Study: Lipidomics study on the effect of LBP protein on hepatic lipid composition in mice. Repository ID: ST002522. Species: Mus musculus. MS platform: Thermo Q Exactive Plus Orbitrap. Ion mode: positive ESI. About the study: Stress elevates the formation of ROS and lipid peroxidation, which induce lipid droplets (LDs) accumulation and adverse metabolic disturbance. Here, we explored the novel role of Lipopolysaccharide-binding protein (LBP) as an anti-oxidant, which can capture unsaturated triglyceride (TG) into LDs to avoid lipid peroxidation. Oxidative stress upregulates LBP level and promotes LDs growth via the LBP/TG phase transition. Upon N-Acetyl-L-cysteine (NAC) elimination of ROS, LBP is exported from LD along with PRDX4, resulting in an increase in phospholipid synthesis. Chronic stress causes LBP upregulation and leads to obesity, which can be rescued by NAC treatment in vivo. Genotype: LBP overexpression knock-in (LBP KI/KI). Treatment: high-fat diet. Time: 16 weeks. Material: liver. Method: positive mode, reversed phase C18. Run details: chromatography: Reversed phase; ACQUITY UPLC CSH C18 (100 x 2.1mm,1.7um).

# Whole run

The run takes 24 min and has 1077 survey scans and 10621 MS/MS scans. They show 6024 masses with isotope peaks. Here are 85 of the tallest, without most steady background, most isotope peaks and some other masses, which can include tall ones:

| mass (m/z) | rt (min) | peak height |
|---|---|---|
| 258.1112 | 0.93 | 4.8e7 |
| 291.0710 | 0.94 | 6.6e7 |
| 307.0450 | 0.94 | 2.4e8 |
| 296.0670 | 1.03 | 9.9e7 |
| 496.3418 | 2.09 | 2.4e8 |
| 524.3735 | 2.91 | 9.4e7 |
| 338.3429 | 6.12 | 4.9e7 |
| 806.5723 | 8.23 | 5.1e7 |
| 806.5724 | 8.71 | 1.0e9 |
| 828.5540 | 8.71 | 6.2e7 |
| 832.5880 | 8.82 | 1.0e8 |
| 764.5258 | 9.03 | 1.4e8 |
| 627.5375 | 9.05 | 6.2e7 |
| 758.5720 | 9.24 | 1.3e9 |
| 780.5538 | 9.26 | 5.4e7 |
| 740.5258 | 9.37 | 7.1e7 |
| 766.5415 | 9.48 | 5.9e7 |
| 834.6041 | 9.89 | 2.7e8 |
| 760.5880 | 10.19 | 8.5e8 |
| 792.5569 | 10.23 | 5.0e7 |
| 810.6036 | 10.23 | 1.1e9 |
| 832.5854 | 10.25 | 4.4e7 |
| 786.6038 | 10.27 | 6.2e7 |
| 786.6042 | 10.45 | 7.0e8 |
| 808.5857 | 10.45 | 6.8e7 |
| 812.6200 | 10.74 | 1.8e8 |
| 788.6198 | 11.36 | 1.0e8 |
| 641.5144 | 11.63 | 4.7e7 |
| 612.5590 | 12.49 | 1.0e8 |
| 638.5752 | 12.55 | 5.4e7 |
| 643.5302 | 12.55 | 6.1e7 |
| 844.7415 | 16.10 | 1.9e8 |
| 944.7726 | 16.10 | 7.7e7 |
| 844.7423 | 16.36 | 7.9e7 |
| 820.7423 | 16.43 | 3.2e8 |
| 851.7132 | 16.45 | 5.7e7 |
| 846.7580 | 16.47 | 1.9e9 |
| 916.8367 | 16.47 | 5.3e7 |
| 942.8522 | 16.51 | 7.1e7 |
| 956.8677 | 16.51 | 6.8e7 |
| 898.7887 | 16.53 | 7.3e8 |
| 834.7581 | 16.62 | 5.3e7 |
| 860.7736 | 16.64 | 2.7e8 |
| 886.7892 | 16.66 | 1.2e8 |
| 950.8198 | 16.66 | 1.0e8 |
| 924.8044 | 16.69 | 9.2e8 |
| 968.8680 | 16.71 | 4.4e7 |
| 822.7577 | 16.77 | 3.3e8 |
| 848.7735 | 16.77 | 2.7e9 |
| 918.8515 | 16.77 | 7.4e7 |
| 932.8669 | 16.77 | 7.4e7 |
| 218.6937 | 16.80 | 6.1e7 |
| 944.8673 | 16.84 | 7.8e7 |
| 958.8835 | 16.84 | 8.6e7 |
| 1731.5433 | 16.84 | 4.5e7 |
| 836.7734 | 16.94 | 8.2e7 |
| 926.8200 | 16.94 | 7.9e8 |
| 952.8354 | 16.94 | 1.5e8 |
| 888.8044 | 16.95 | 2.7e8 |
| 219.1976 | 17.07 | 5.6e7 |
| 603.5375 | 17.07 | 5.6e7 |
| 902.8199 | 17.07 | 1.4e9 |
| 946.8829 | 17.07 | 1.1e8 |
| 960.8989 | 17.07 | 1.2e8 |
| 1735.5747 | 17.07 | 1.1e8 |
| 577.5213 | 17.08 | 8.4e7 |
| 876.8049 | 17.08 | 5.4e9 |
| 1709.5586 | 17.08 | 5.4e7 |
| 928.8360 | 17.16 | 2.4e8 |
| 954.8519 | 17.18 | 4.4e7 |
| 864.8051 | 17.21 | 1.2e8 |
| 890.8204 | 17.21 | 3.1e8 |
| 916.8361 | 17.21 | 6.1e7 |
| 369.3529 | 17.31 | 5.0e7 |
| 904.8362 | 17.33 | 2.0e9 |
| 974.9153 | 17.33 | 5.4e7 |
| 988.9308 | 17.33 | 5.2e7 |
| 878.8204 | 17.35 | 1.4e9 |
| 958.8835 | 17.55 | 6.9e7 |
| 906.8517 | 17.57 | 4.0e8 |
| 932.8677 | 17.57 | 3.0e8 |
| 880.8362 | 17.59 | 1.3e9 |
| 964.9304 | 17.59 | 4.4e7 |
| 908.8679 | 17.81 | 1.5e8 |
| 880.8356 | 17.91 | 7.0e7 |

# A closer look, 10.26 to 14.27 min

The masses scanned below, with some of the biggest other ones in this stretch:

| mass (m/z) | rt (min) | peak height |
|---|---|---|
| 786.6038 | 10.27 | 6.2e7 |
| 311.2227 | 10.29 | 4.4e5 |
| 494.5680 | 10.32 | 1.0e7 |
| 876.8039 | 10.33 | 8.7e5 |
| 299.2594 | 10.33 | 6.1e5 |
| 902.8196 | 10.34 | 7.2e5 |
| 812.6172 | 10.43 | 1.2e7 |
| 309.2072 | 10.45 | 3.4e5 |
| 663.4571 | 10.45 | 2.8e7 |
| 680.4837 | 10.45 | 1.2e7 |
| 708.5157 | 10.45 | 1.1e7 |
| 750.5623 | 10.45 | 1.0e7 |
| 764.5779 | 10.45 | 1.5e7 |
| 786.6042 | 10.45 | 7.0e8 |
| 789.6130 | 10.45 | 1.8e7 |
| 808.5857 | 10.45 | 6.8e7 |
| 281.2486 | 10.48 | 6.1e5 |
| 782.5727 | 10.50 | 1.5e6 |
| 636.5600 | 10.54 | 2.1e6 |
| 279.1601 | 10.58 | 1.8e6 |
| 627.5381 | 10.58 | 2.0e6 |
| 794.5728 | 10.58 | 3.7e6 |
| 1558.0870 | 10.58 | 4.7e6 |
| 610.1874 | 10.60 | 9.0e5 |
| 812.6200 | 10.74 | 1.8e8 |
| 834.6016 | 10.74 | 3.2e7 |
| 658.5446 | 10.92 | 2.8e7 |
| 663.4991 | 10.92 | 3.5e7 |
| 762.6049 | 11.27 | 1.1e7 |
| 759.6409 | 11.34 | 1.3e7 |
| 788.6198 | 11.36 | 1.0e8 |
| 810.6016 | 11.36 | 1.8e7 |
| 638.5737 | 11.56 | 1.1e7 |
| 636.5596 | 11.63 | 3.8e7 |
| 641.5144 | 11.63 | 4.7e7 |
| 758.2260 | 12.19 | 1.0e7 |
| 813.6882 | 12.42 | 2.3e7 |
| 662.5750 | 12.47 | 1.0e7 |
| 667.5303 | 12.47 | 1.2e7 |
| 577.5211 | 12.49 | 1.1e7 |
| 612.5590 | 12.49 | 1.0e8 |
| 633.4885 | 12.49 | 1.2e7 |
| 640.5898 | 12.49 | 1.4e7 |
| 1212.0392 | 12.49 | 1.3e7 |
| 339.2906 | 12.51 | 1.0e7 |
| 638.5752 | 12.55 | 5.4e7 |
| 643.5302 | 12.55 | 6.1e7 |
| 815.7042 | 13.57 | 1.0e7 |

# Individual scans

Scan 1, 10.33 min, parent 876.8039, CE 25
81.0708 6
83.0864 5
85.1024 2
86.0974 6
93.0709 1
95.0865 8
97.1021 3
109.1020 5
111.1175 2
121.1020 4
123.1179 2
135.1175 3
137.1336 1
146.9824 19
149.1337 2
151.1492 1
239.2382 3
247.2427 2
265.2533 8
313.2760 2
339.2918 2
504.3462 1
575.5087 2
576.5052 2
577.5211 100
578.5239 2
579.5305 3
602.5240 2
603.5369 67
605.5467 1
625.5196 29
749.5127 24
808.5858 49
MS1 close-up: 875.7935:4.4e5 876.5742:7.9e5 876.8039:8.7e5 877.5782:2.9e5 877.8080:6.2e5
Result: Assigned ions: 95.0865 C7H11+, 81.0708 C6H9+. triacylglycerol; TG 52:2; C55H102O6; [M+NH4]+.

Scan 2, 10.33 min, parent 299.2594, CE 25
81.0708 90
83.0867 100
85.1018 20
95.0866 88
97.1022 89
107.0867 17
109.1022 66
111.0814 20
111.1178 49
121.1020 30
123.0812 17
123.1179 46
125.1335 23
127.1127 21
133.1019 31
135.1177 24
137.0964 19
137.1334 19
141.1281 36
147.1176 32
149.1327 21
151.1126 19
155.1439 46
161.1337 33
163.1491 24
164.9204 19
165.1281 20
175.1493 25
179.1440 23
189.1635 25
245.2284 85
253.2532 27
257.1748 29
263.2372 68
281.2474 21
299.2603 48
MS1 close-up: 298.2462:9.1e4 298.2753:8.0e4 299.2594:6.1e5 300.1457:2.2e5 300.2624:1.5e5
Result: Assigned product ions: 97.1022 C7H13+, 83.0867 C6H11+, 81.0708 C6H9+. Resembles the [M+H]+ spectrum of FA 18:2 (m/z 281.2475); the precursor differs by +H2O. 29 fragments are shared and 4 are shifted. That gives C18H35O3+. Suggests water added: a hydrated form, or a less dehydrated ion of the same compound. The link is tentative.

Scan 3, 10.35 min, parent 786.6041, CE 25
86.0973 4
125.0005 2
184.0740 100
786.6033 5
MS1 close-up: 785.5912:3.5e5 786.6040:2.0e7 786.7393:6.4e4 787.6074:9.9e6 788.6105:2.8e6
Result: Assigned product ions: 184.0740 C5H15NO4P+, 86.0973 C5H12N+. The ion is C44H85NO8P+. Likely class: Glycerophospholipids.

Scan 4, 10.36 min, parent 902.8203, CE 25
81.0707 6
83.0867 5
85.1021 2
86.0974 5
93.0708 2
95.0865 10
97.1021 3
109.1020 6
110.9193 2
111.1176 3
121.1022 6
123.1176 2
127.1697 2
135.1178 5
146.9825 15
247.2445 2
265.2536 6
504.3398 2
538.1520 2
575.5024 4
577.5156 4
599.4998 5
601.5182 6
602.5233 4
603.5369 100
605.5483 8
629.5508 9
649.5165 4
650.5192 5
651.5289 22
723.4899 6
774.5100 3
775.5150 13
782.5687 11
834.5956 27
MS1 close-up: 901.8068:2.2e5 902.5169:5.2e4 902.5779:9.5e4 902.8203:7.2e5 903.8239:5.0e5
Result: Peaks explained: 135.1178 C10H15+, 109.1020 C8H13+, 95.0865 C7H11+, 83.0867 C6H11+, 81.0707 C6H9+. triacylglycerol; TG 54:3; C57H104O6; [M+NH4]+. Sum composition; the individual chains are not resolved.

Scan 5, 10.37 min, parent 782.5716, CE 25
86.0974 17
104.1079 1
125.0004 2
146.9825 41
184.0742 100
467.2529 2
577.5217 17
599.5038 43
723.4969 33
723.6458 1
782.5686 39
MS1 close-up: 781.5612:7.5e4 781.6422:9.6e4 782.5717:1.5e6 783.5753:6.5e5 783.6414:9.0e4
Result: Fragments: 723.4969 C39H73NaO8P+, 599.5038 C37H68NaO4+, 146.9825 C2H5NaO4P+. The ion is C42H82NNaO8P+. Likely class: Glycerophospholipids.

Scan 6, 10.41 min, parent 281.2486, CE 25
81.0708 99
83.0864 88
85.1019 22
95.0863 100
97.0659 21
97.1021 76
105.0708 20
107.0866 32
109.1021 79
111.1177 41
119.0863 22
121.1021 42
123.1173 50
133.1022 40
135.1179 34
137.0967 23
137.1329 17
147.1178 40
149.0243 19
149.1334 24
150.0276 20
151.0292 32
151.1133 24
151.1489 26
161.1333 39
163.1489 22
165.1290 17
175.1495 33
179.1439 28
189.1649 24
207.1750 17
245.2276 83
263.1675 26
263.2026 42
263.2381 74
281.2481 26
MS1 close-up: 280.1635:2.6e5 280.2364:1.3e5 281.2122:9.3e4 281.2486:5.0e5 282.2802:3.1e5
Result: Assigned product ions: 245.2276 C18H29+, 109.1021 C8H13+, 97.1021 C7H13+, 95.0863 C7H11+, 83.0864 C6H11+, 81.0708 C6H9+. The ion is C18H33O2+. Likely class: Fatty Acyls.

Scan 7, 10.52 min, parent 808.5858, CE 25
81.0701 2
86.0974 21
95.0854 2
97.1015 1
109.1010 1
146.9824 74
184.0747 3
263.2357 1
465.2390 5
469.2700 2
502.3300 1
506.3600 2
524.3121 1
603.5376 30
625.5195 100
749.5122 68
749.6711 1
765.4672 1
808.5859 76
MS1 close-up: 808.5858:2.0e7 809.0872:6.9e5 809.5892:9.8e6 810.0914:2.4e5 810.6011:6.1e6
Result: Assigned ions: 146.9824 C2H5NaO4P+, 86.0974 C5H12N+. Tentative composition C44H84NNaO8P+. Likely class: Glycerophospholipids.

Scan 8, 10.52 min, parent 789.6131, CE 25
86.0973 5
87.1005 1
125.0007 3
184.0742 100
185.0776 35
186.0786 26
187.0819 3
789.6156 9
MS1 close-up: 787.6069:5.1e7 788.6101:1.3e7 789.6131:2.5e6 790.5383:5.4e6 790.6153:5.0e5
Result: Tentative composition C43H86N2O8P+. This ion alone may not settle the call.

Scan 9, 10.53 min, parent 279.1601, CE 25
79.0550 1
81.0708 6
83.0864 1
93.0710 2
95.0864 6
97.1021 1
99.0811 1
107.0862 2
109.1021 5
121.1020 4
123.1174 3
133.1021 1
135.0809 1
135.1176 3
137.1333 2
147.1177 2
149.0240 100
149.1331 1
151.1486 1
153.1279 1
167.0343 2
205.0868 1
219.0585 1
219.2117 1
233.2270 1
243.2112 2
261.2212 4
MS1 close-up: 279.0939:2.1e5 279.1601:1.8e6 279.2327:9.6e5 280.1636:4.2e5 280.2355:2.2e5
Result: Fragment formulas: 149.0240 C8H5O3+, 109.1021 C8H13+, 95.0864 C7H11+, 81.0708 C6H9+. C16H23O4+; most likely C16H22O4 as [M+H]+. No structure assigned. Likely class: Benzene and substituted derivatives.

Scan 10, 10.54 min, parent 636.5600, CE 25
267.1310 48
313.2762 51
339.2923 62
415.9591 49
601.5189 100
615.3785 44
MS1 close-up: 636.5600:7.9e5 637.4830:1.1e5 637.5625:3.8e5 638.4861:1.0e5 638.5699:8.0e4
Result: Assigned product ions: 339.2923 C21H39O3+, 313.2762 C19H37O3+. Tentative composition C39H74NO5+.

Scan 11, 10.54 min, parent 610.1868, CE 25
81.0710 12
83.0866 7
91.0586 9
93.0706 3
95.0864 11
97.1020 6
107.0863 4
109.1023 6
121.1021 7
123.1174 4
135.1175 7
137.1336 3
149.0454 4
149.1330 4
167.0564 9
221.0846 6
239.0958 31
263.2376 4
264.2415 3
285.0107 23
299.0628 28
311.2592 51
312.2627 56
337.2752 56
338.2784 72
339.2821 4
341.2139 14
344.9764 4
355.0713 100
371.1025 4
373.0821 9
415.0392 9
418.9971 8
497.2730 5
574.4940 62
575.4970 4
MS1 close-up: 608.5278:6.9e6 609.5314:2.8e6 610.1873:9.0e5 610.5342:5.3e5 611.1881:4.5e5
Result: Reads as siloxane background ion. This scan alone may not settle the call.

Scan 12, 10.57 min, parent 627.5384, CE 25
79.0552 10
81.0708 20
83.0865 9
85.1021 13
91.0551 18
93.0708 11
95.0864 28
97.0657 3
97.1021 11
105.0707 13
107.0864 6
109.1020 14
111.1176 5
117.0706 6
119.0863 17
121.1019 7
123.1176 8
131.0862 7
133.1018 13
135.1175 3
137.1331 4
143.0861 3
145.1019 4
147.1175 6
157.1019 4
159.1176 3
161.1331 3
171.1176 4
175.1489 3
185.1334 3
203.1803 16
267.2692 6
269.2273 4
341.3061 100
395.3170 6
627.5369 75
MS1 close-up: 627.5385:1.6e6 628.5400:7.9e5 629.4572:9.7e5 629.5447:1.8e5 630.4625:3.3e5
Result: The ion is C41H71O4+. Likely class: Glycerolipids.

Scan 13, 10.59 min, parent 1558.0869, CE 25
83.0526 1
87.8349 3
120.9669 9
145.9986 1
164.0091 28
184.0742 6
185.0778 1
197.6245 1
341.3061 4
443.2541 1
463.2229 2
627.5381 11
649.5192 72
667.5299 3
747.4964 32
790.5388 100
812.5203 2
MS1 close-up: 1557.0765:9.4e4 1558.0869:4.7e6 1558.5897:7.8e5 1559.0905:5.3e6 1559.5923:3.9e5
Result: Tentative composition C86H156N2NaO16P2+. This ion alone may not settle the call. Much of the strong signal is not assigned to this ion.

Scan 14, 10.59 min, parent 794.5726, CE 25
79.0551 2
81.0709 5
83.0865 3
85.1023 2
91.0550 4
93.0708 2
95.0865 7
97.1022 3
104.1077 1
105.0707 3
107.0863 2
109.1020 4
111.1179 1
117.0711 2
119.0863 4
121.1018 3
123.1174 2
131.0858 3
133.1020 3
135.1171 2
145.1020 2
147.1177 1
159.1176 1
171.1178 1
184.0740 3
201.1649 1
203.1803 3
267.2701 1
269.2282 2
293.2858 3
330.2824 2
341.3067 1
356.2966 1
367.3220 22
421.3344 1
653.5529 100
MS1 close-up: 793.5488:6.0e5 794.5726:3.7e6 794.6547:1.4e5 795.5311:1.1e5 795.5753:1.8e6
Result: Fragments are those of a phosphatidylethanolamine. Mass fits PE 40:5, C45H80NO8P, as [M+H]+.

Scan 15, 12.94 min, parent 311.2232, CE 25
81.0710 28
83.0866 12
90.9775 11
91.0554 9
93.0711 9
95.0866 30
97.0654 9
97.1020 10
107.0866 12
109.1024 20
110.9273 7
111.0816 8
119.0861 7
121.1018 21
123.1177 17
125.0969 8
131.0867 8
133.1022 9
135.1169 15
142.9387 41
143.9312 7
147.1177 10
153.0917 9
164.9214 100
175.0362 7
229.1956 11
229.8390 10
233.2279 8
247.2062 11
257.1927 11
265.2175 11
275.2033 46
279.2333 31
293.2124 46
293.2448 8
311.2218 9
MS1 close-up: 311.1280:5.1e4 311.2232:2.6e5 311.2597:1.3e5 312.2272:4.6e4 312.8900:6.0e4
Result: Precursor loses 2 H2O to 275.2033. The ion is C18H31O4+. The spectrum may be mixed.

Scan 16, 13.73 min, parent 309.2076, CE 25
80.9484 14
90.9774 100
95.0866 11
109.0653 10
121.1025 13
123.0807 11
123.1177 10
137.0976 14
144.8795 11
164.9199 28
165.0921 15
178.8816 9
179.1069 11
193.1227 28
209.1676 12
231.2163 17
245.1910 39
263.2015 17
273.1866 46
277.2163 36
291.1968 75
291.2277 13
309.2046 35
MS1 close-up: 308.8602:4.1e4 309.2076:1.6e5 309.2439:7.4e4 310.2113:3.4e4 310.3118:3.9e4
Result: Precursor loses 2 H2O to 273.1866. Tentative composition C18H29O4+. The call may need more than this one scan.

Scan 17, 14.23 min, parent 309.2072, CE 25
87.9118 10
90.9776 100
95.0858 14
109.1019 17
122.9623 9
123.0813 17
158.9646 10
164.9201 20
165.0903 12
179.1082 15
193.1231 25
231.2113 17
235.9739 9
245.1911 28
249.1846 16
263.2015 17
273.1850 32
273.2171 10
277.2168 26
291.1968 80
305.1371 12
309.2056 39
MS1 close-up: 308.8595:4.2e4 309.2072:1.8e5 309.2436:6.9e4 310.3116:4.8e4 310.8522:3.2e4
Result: Precursor loses H2O to 291.1968, CH2O2 to 263.2015, CH2O2 + H2O to 245.1911. Tentative composition C18H29O4+. The call may need more than this one scan.

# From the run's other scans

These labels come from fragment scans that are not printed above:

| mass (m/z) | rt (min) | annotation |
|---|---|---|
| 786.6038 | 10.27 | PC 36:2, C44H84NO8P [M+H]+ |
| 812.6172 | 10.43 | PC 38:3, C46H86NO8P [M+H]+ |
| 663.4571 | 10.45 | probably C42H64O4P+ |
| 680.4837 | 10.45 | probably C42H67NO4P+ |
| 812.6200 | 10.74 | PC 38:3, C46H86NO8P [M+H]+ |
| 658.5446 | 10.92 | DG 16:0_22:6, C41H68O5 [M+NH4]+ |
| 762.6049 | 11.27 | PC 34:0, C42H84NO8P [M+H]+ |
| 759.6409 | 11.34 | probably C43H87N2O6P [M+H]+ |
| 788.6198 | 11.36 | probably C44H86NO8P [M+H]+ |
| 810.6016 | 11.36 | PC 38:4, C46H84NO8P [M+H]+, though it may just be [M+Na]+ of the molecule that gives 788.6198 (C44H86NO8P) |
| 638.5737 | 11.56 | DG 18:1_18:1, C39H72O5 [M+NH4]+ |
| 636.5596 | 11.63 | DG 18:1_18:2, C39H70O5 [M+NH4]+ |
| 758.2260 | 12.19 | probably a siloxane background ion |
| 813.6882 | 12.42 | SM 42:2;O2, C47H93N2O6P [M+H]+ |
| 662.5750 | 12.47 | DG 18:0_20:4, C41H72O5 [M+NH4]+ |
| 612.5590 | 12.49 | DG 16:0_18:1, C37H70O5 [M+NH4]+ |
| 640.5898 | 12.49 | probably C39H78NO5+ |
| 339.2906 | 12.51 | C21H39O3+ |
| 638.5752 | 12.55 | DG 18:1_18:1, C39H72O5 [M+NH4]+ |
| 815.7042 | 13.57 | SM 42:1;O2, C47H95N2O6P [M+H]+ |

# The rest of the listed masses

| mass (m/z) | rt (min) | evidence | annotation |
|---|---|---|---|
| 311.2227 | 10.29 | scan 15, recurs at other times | C18H31O4+ (the spectrum may be mixed) (perhaps background, or a peak's tail) |
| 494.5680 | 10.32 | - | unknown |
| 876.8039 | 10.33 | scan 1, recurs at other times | TG 52:2, C55H102O6 [M+NH4]+ (perhaps background, or a peak's tail) |
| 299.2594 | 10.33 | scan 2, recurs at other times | C18H35O3+ (perhaps background, or a peak's tail) |
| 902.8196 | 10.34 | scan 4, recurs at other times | TG 54:3, C57H104O6 [M+NH4]+ (perhaps background, or a peak's tail) |
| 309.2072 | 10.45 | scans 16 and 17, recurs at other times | tentatively C18H29O4+ (perhaps background, or a peak's tail) |
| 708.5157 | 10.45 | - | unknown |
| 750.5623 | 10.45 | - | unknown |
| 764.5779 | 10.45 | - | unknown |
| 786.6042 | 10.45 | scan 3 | C44H85NO8P+ |
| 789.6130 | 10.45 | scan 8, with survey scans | probably an isotope peak of 786.6042, and not the ion that its scan alone suggests |
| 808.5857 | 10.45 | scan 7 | tentatively C44H84NNaO8P+ |
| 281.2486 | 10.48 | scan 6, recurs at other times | C18H33O2+ (perhaps background, or a peak's tail) |
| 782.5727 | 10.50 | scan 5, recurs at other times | C42H82NNaO8P+ (perhaps background, or a peak's tail) |
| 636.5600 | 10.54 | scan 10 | tentatively C39H74NO5+ |
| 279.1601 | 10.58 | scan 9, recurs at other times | probably C16H22O4 [M+H]+ (perhaps background, or a peak's tail) |
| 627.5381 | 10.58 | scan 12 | C41H71O4+ |
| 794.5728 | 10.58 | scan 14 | PE 40:5, C45H80NO8P [M+H]+ |
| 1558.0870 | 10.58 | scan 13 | tentatively C86H156N2NaO16P2+ (the spectrum may be mixed) |
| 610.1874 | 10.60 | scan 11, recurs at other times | probably a siloxane background ion (perhaps background, or a peak's tail) |
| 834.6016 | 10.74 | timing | probably [M+Na]+ of the molecule that gives 812.6200 (PC 38:3) |
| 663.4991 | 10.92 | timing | probably [M+Na]+ of the molecule that gives 658.5446 (DG 16:0_22:6) |
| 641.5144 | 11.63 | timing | probably [M+Na]+ of the molecule that gives 636.5596 (DG 18:1_18:2) |
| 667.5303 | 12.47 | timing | probably [M+Na]+ of the molecule that gives 662.5750 (DG 18:0_20:4) |
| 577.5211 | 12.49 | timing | probably [M+H-H2O]+ of the molecule that gives 612.5590 (DG 16:0_18:1) |
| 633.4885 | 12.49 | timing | probably [M+K]+ of the molecule that gives 612.5590 (DG 16:0_18:1) |
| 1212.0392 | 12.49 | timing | probably [2M+Na]+ of the molecule that gives 612.5590 (DG 16:0_18:1) |
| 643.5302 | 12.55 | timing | probably [M+Na]+ of the molecule that gives 638.5752 (DG 18:1_18:1) |

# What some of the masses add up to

- At 10.74 min, 2 masses probably come from one molecule, PC 38:3 (C46H86NO8P): 812.6200 [M+H]+ and 834.6016 [M+Na]+.
- At 10.92 min, 2 masses probably come from one molecule, DG 16:0_22:6 (C41H68O5): 658.5446 [M+NH4]+ and 663.4991 [M+Na]+.
- At 11.63 min, 2 masses probably come from one molecule, DG 18:1_18:2 (C39H70O5): 636.5596 [M+NH4]+ and 641.5144 [M+Na]+.
- At 12.47 min, 2 masses probably come from one molecule, DG 18:0_20:4 (C41H72O5): 662.5750 [M+NH4]+ and 667.5303 [M+Na]+.
- At 12.49 min, 4 masses probably come from one molecule, DG 16:0_18:1 (C37H70O5): 612.5590 [M+NH4]+, 633.4885 [M+K]+, 577.5211 [M+H-H2O]+ and 1212.0392 [2M+Na]+.
- At 12.55 min, 2 masses probably come from one molecule, DG 18:1_18:1 (C39H72O5): 638.5752 [M+NH4]+ and 643.5302 [M+Na]+.